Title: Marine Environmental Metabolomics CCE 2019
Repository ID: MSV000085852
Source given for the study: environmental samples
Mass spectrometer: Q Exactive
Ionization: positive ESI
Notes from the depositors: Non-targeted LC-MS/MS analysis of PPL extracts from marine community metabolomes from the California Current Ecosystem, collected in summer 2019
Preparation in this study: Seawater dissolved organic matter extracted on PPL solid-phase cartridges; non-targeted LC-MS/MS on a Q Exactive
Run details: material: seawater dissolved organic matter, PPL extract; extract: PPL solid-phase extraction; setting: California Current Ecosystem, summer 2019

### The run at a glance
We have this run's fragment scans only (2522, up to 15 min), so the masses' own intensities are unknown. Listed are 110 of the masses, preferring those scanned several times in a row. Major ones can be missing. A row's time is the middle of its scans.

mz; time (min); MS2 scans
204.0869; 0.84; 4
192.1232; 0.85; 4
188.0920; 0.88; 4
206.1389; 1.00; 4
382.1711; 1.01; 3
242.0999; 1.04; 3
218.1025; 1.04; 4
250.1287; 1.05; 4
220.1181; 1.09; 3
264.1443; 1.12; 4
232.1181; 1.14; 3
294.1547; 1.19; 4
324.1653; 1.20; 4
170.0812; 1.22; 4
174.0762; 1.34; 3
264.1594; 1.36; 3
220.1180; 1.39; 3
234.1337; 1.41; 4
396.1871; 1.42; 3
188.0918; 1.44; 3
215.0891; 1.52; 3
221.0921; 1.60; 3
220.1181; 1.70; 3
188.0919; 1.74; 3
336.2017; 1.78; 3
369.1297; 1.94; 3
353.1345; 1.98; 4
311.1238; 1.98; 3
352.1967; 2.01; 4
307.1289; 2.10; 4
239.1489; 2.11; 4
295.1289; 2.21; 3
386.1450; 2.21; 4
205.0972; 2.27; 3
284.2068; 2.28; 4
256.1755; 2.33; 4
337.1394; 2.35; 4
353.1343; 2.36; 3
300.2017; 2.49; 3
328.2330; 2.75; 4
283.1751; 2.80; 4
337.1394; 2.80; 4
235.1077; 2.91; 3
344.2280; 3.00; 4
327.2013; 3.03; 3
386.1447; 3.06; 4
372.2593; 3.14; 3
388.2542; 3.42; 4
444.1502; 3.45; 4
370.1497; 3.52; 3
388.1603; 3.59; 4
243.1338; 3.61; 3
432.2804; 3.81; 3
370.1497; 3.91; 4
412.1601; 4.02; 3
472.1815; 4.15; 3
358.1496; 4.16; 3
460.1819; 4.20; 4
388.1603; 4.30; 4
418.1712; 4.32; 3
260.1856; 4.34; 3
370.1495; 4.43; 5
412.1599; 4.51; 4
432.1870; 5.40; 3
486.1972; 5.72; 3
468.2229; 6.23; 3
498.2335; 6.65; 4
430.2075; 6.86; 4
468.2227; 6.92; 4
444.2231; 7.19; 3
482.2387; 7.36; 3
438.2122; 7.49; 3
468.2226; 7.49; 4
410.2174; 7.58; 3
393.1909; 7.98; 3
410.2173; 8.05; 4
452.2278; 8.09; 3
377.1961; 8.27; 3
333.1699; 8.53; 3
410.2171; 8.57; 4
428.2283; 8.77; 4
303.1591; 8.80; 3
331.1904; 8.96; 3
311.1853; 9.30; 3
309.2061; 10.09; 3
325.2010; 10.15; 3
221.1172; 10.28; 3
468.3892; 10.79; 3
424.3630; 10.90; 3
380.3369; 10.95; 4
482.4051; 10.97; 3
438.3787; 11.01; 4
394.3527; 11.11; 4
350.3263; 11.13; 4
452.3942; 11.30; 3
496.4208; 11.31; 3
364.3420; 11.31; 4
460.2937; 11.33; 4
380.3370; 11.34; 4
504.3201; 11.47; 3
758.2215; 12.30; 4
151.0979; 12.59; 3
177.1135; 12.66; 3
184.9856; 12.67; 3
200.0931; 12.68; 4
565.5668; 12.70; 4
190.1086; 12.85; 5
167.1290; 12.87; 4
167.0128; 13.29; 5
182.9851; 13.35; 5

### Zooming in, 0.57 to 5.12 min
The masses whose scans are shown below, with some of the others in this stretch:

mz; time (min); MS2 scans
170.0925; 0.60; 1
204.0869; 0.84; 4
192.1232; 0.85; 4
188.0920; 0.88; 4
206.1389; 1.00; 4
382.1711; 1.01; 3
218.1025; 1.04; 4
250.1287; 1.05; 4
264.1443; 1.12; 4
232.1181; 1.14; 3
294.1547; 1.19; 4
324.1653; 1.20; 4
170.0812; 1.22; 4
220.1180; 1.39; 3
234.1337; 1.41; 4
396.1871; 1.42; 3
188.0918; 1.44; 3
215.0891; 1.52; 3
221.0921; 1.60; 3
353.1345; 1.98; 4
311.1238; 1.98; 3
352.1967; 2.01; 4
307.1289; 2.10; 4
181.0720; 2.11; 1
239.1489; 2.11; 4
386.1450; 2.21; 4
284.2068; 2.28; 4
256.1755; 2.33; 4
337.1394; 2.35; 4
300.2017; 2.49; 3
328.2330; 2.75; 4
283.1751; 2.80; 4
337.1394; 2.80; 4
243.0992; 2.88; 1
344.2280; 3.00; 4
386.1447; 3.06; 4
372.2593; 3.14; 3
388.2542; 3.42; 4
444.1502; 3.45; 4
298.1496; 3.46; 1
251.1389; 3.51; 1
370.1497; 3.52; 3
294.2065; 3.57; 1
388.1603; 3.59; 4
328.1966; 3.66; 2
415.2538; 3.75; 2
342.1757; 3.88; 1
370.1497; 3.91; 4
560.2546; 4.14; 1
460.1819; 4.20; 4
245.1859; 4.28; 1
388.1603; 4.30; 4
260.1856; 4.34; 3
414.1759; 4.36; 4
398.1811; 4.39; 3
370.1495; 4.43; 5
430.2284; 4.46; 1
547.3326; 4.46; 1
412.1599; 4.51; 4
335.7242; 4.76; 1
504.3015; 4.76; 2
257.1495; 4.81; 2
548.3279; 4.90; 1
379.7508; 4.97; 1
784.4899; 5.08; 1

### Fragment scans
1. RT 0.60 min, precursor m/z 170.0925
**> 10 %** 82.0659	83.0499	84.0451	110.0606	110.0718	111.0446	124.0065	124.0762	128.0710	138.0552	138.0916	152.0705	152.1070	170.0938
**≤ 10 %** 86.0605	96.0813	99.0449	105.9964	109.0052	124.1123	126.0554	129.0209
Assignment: Likely formula C7H11N3O2 ([M+H]+, ion C7H12N3O2+).
Annotated peaks: 82.0659 C5H8N+ (C2H4N2O2 lost) | 83.0499 C5H7O+ (C2H5N3O lost) | 84.0451 C4H6NO+ (C3H6N2O lost) | 86.0605 C4H8NO+ (C3H4N2O lost) | 96.0813 C6H10N+ (CH2N2O2 lost) | 99.0449 C5H7O2+ (C2H5N3 lost) | 110.0606 C6H8NO+ (CH4N2O lost) | 110.0718 C5H8N3+ (C2H4O2 lost) | 111.0446 C6H7O2+ (CH5N3 lost) | 126.0554 C6H8NO2+ (CH4N2 lost) | 128.0710 C6H10NO2+ (CH2N2 lost) | 170.0938 C7H12N3O2+ precursor

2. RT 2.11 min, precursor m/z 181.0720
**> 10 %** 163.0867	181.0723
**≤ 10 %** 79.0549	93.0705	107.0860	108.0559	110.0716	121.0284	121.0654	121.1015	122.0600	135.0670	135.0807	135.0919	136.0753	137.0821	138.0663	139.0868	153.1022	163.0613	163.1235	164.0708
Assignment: Likely formula C7H8N4O2 ([M+H]+, ion C7H9N4O2+).

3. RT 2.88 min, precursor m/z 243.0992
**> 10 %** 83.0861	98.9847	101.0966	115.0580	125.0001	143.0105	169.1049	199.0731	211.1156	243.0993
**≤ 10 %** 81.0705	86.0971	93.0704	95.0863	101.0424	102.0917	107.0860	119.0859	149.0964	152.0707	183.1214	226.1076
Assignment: Tentatively 2-butoxyethyl 2-hydroxyethyl hydrogen phosphate, CCCCOCCOP(=O)(O)OCCO (C8H19O6P, [M+H]+).
Annotated peaks: 81.0705 C6H9+ | 83.0861 C6H11+ | 93.0704 C7H9+ | 95.0863 C7H11+ | 98.9847 H4O4P+ | 101.0966 C6H13O+ | 107.0860 C8H11+ | 125.0001 C2H6O4P+ | 143.0105 C2H8O5P+ | 199.0731 C6H16O5P+ (C2H4O lost) | 243.0993 C8H20O6P+ precursor
Structure candidates for C8H19O6P [M+H]+, most likely first: 2-butoxyethyl 2-hydroxyethyl hydrogen phosphate, CCCCOCCOP(=O)(O)OCCO (0.59) | none of these (0.41)

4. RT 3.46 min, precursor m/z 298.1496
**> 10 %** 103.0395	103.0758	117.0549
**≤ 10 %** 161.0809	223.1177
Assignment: Tentatively COC(=O)COCCOCCOCCOCC(=O)O (C11H20O8, [M+NH4]+).
Annotated peaks: 103.0395 C4H7O3+ | 103.0758 C5H11O2+ | 117.0549 C5H9O3+ | 161.0809 C7H13O4+ | 223.1177 C9H19O6+ (C2H5NO2 lost)
Structure candidates for C11H20O8 [M+NH4]+, most likely first: COC(=O)COCCOCCOCCOCC(=O)O (0.57) | none of these (0.43)

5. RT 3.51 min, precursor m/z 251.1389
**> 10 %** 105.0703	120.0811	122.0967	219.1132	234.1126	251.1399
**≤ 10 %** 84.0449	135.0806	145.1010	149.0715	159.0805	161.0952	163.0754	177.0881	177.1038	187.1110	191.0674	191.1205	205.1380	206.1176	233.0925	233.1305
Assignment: Ion formula probably C13H19N2O3+. This spectrum alone may not be enough to confirm it.
Annotated peaks: 84.0449 C4H6NO+ | 105.0703 C8H9+ | 120.0811 C8H10N+ | 122.0967 C8H12N+ | 135.0806 C9H11O+ | 145.1010 C11H13+ | 149.0715 C8H9N2O+ | 159.0805 C11H11O+ (C2H8N2O2 lost) | 163.0754 C10H11O2+ (C3H8N2O lost) | 206.1176 C12H16NO2+ (CH3NO lost) | 219.1132 C12H15N2O2+ (CH4O lost) | 234.1126 C13H16NO3+ (NH3 lost) | 251.1399 C13H19N2O3+ precursor

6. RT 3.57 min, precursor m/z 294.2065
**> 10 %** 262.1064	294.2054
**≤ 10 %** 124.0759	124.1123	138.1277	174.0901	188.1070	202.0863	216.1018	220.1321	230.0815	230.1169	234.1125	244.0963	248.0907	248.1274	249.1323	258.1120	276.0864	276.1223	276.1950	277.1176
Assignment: By mass alone: 138.1277 C9H16N+, 124.1123 C8H14N+, 124.0759 C7H10NO+.

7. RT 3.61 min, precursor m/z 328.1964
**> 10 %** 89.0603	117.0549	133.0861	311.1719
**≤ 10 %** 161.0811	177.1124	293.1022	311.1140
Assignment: Tentatively COC(=O)COCCOCCOCCOCCOCCO or a related isomer (C13H26O8, [M+NH4]+).
Annotated peaks: 89.0603 C4H9O2+ | 117.0549 C5H9O3+ | 133.0861 C6H13O3+ | 161.0811 C7H13O4+ | 177.1124 C8H17O4+ | 311.1719 C13H27O8+ (NH3 lost)
Structure candidates for C13H26O8 [M+NH4]+, most likely first: COC(=O)COCCOCCOCCOCCOCCO (0.24) | none of these (0.76)

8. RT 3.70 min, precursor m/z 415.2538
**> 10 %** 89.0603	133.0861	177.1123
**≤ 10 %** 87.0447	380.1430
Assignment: Likely Nonaethylene glycol, OCCOCCOCCOCCOCCOCCOCCOCCOCCO (C18H38O10, [M+H]+). Likely class: Organooxygen compounds.
Annotated peaks: 87.0447 C4H7O2+ | 89.0603 C4H9O2+ | 133.0861 C6H13O3+ | 177.1123 C8H17O4+
Structure candidates for C18H38O10 [M+H]+, most likely first: Nonaethylene glycol, OCCOCCOCCOCCOCCOCCOCCOCCOCCO (0.90) | none of these (0.10)

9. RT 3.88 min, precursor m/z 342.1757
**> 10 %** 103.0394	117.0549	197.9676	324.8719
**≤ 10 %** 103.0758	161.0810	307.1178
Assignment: Likely formula C13H24O9 ([M+NH4]+, ion C13H28NO9+). This scan alone may not settle the call.
Annotated peaks: 103.0394 C4H7O3+ | 103.0758 C5H11O2+ | 117.0549 C5H9O3+ | 161.0810 C7H13O4+
Structure candidates for C13H24O9 [M+NH4]+, most likely first: COC(=O)COCCOCCOCCOCCOCC(=O)O (0.19) | none of these (0.81)

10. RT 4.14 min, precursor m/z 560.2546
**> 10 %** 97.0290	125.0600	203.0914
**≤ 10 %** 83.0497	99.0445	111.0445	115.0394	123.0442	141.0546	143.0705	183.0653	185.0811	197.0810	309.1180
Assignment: Ion formula probably C22H42NO15+.
Annotated peaks: 83.0497 C5H7O+ | 97.0290 C5H5O2+ | 99.0445 C5H7O2+ | 111.0445 C6H7O2+ | 115.0394 C5H7O3+ | 123.0442 C7H7O2+ | 125.0600 C7H9O2+ | 141.0546 C7H9O3+ | 143.0705 C7H11O3+ | 183.0653 C9H11O4+ | 185.0811 C9H13O4+ | 197.0810 C10H13O4+ | 203.0914 C9H15O5+ | 309.1180 C12H21O9+
Structure candidates, most likely first: CCC1C(O)C(OCC2C(O)OC(CO)C(O)C2COC2OC(C)C(O)C(O)C2O)OC(C(=O)O)C1O as [M+NH4]+ (0.29) | CCCOC1OC(COC2OC(CO)C(O)C(O)C2O)C(C)C(OC2OC(C=O)C(O)C(O)C2O)C1O as [M+NH4]+ (0.10) | COC1OC(CO)C(O)C(OC2OC(CO)C(O)C(O)C2CC(C)=O)C1OC1OC(C)C(O)C(O)C1O as [M+NH4]+ (0.05) | NCCCOC1OC(CO)C(OC2OC(CO)C(OC3CC(CO)C(O)C(O)C3O)C(O)C2O)C(O)C1O as [M+H]+ (0.04) | none of these (0.52)

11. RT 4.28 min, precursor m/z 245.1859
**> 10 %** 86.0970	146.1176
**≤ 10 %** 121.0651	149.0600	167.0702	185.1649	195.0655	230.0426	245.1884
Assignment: Likely formula C12H24N2O3 ([M+H]+, ion C12H25N2O3+). This scan alone may not settle the call.
Annotated peaks: 86.0970 C5H12N+ | 121.0651 C8H9O+ | 146.1176 C7H16NO2+ (C5H9NO lost) | 185.1649 C10H21N2O+ (C2H4O2 lost) | 245.1884 C12H25N2O3+ precursor

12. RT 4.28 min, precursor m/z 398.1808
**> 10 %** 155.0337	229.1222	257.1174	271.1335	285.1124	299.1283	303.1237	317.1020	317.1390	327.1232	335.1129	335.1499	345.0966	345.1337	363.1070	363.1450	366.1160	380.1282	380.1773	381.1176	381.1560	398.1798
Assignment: Likely formula C19H24O8 ([M+NH4]+, ion C19H28NO8+).
Annotated peaks: 155.0337 C7H7O4+ | 229.1222 C15H17O2+ | 257.1174 C16H17O3+ | 271.1335 C17H19O3+ | 285.1124 C17H17O4+ | 299.1283 C18H19O4+ | 303.1237 C17H19O5+ | 317.1020 C17H17O6+ | 317.1390 C18H21O5+ | 327.1232 C19H19O5+ | 335.1129 C17H19O7+ | 335.1499 C18H23O6+ (CH5NO2 lost) | 345.1337 C19H21O6+ (2 H2O + NH3 lost) | 363.1450 C19H23O7+ (H2O + NH3 lost) | 381.1560 C19H25O8+ (NH3 lost) | 398.1798 C19H28NO8+ precursor

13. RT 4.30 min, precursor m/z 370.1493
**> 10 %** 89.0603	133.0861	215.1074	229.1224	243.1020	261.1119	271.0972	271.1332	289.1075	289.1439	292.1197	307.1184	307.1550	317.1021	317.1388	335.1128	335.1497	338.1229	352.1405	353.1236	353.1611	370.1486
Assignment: The ion is C17H24NO8+.
Annotated peaks: 89.0603 C4H9O2+ | 133.0861 C6H13O3+ | 215.1074 C14H15O2+ | 229.1224 C15H17O2+ | 243.1020 C15H15O3+ | 271.0972 C16H15O4+ | 289.1075 C16H17O5+ | 292.1197 C15H18NO5+ (C2H6O3 lost) | 307.1184 C16H19O6+ (CH5NO2 lost) | 317.1021 C17H17O6+ (2 H2O + NH3 lost) | 335.1128 C17H19O7+ (H2O + NH3 lost) | 352.1405 C17H22NO7+ (H2O lost) | 353.1236 C17H21O8+ (NH3 lost) | 370.1486 C17H24NO8+ precursor

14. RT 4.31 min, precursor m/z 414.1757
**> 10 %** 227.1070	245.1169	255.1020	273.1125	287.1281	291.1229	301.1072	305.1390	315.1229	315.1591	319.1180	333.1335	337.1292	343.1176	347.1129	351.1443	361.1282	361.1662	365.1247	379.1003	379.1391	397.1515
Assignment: Likely formula C19H24O9 ([M+NH4]+, ion C19H28NO9+).
Annotated peaks: 227.1070 C15H15O2+ | 255.1020 C16H15O3+ | 273.1125 C16H17O4+ | 287.1281 C17H19O4+ | 291.1229 C16H19O5+ | 301.1072 C17H17O5+ | 305.1390 C17H21O5+ | 315.1229 C18H19O5+ | 319.1180 C17H19O6+ | 333.1335 C18H21O6+ | 337.1292 C17H21O7+ (C2H7NO2 lost) | 343.1176 C19H19O6+ | 347.1129 C18H19O7+ | 351.1443 C18H23O7+ (CH5NO2 lost) | 361.1282 C19H21O7+ (2 H2O + NH3 lost) | 365.1247 C18H21O8+ | 379.1391 C19H23O8+ (H2O + NH3 lost) | 397.1515 C19H25O9+ (NH3 lost)

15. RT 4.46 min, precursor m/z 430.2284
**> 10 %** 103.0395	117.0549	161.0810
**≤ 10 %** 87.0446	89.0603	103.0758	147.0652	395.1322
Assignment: Likely COC(=O)COCCOCCOCCOCCOCCOCCOCC(=O)O (C17H32O11, [M+NH4]+).
Annotated peaks: 87.0446 C4H7O2+ | 89.0603 C4H9O2+ | 103.0395 C4H7O3+ | 103.0758 C5H11O2+ | 117.0549 C5H9O3+ | 147.0652 C6H11O4+ | 161.0810 C7H13O4+
Structure candidates for C17H32O11 [M+NH4]+, most likely first: COC(=O)COCCOCCOCCOCCOCCOCCOCC(=O)O (0.73) | none of these (0.27)

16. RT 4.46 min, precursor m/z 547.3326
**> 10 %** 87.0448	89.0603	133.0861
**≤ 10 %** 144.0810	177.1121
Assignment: Likely dodecaethylene glycol, OCCOCCOCCOCCOCCOCCOCCOCCOCCOCCOCCOCCO (C24H50O13, [M+H]+).
Annotated peaks: 87.0448 C4H7O2+ | 89.0603 C4H9O2+ | 133.0861 C6H13O3+ | 177.1121 C8H17O4+
Structure candidates for C24H50O13 [M+H]+, most likely first: dodecaethylene glycol, OCCOCCOCCOCCOCCOCCOCCOCCOCCOCCOCCOCCO (0.80) | none of these (0.20)

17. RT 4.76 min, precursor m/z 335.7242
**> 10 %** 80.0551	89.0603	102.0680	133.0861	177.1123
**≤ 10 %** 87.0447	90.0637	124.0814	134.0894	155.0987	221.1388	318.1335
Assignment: By mass alone: 133.0861 C6H13O3+, 89.0603 C4H9O2+, 87.0447 C4H7O2+.

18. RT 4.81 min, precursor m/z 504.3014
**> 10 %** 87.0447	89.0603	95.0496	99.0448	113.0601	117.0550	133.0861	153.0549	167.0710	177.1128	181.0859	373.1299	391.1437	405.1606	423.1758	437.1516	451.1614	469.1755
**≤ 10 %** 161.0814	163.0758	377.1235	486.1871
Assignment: Tentatively COC(=O)COCCOCCOCCOCCOCCOCCOCCOCCOCCO or a related isomer (C21H42O12, [M+NH4]+). Likely class: Carboxylic acids and derivatives.
Annotated peaks: 87.0447 C4H7O2+ | 89.0603 C4H9O2+ | 95.0496 C6H7O+ | 99.0448 C5H7O2+ | 113.0601 C6H9O2+ | 117.0550 C5H9O3+ | 133.0861 C6H13O3+ | 153.0549 C8H9O3+ | 161.0814 C7H13O4+ | 163.0758 C10H11O2+ | 167.0710 C9H11O3+ | 177.1128 C8H17O4+ | 181.0859 C10H13O3+
Structure candidates for C21H42O12 [M+NH4]+, most likely first: COC(=O)COCCOCCOCCOCCOCCOCCOCCOCCOCCO (0.30) | none of these (0.70)

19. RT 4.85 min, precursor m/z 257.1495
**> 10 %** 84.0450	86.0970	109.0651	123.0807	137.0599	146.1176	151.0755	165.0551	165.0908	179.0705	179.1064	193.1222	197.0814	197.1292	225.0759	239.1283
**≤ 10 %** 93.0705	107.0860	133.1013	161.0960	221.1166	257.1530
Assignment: Likely formula C12H20N2O4 ([M+H]+, ion C12H21N2O4+).
Annotated peaks: 84.0450 C4H6NO+ | 86.0970 C5H12N+ | 93.0705 C7H9+ | 107.0860 C8H11+ | 109.0651 C7H9O+ | 123.0807 C8H11O+ | 133.1013 C10H13+ | 137.0599 C8H9O2+ | 146.1176 C7H16NO2+ | 151.0755 C9H11O2+ | 161.0960 C11H13O+ | 165.0551 C9H9O3+ | 165.0908 C10H13O2+ (C2H8N2O2 lost) | 179.0705 C10H11O3+ | 179.1064 C11H15O2+ (CH6N2O2 lost) | 197.0814 C10H13O4+ (C2H8N2 lost) | 197.1292 C10H17N2O2+ (C2H4O2 lost) | 257.1530 C12H21N2O4+ precursor

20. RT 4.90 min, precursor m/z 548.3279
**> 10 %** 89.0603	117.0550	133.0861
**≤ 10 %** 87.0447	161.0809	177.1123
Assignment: Likely COC(=O)COCCOCCOCCOCCOCCOCCOCCOCCOCCOCCO (C23H46O13, [M+NH4]+).
Annotated peaks: 87.0447 C4H7O2+ | 89.0603 C4H9O2+ | 117.0550 C5H9O3+ | 133.0861 C6H13O3+ | 161.0809 C7H13O4+ | 177.1123 C8H17O4+
Structure candidates for C23H46O13 [M+NH4]+, most likely first: COC(=O)COCCOCCOCCOCCOCCOCCOCCOCCOCCOCCO (0.73) | O=C(O)CCOCCOCCOCCOCCOCCOCCOCCOCCOCCOCCO (0.04) | none of these (0.23)

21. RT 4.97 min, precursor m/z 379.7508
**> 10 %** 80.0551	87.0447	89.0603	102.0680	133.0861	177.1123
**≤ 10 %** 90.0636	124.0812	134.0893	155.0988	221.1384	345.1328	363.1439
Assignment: By mass alone: 133.0861 C6H13O3+, 89.0603 C4H9O2+, 87.0447 C4H7O2+.

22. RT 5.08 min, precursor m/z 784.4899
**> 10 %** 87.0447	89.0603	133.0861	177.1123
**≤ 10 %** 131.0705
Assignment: Likely HO-PEG17-OH, OCCOCCOCCOCCOCCOCCOCCOCCOCCOCCOCCOCCOCCOCCOCCOCCOCCO (C34H70O18, [M+NH4]+). Likely class: Organooxygen compounds.
Annotated peaks: 87.0447 C4H7O2+ | 89.0603 C4H9O2+ | 131.0705 C6H11O3+ | 133.0861 C6H13O3+ | 177.1123 C8H17O4+
Structure candidates for C34H70O18 [M+NH4]+, most likely first: HO-PEG17-OH, OCCOCCOCCOCCOCCOCCOCCOCCOCCOCCOCCOCCOCCOCCOCCOCCOCCO (0.87) | none of these (0.13)

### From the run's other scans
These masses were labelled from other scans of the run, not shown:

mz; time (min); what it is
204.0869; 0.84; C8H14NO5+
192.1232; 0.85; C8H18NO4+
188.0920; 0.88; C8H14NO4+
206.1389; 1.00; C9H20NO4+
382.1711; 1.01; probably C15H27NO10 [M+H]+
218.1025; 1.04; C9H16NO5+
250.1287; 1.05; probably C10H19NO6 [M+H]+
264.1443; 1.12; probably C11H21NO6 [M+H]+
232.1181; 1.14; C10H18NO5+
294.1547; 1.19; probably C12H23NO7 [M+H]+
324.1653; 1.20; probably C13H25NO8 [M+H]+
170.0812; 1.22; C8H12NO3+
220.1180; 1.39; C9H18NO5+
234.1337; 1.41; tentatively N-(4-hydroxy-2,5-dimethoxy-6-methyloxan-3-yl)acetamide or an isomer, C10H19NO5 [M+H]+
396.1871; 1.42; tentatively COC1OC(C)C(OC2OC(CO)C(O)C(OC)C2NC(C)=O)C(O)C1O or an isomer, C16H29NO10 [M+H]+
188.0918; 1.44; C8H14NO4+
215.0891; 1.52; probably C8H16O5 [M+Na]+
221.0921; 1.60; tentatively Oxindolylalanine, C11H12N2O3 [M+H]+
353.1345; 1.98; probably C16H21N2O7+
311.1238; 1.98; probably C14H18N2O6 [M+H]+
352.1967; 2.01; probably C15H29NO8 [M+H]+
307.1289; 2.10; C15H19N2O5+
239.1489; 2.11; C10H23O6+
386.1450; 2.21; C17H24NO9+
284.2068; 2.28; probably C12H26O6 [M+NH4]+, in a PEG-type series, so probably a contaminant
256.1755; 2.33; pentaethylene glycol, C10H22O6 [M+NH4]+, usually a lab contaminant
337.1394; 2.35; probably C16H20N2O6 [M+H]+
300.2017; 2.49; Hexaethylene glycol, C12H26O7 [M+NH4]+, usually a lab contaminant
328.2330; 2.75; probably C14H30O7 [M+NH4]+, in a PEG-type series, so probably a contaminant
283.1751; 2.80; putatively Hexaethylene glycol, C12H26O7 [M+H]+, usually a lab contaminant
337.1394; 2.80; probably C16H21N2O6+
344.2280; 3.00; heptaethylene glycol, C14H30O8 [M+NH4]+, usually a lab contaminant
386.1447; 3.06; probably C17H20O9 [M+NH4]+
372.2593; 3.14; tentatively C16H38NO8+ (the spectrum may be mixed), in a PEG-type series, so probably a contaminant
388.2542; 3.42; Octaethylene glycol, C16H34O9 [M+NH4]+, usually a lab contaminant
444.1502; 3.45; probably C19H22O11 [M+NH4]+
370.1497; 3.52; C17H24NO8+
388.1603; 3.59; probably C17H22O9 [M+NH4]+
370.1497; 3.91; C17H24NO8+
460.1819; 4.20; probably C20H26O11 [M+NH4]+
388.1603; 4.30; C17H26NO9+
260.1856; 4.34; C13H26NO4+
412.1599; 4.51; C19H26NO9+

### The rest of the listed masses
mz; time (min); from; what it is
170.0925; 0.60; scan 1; probably C7H11N3O2 [M+H]+
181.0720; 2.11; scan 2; probably C7H8N4O2 [M+H]+
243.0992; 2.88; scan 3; tentatively 2-butoxyethyl 2-hydroxyethyl hydrogen phosphate, C8H19O6P [M+H]+, usually a lab contaminant
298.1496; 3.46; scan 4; tentatively COC(=O)COCCOCCOCCOCC(=O)O, C11H20O8 [M+NH4]+, usually a lab contaminant
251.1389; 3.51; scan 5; tentatively C13H19N2O3+
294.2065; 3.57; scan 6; no label
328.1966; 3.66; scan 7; tentatively COC(=O)COCCOCCOCCOCCOCCO or an isomer, C13H26O8 [M+NH4]+, usually a lab contaminant
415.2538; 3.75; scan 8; likely Nonaethylene glycol, C18H38O10 [M+H]+, usually a lab contaminant
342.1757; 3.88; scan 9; probably C13H24O9 [M+NH4]+
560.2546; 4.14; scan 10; tentatively C22H42NO15+
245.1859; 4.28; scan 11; probably C12H24N2O3 [M+H]+
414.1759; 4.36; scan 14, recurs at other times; probably C19H24O9 [M+NH4]+ (perhaps background, or a peak's tail)
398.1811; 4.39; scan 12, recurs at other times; probably C19H24O8 [M+NH4]+ (perhaps background, or a peak's tail)
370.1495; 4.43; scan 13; C17H24NO8+
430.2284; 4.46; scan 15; likely COC(=O)COCCOCCOCCOCCOCCOCCOCC(=O)O, C17H32O11 [M+NH4]+, usually a lab contaminant
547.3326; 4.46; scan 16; likely dodecaethylene glycol, C24H50O13 [M+H]+, usually a lab contaminant
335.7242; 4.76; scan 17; no label
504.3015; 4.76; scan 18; tentatively COC(=O)COCCOCCOCCOCCOCCOCCOCCOCCOCCO or an isomer, C21H42O12 [M+NH4]+, usually a lab contaminant
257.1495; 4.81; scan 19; probably C12H20N2O4 [M+H]+
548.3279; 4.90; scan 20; likely COC(=O)COCCOCCOCCOCCOCCOCCOCCOCCOCCOCCO, C23H46O13 [M+NH4]+, usually a lab contaminant
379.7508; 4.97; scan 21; no label
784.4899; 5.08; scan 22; likely HO-PEG17-OH, C34H70O18 [M+NH4]+, usually a lab contaminant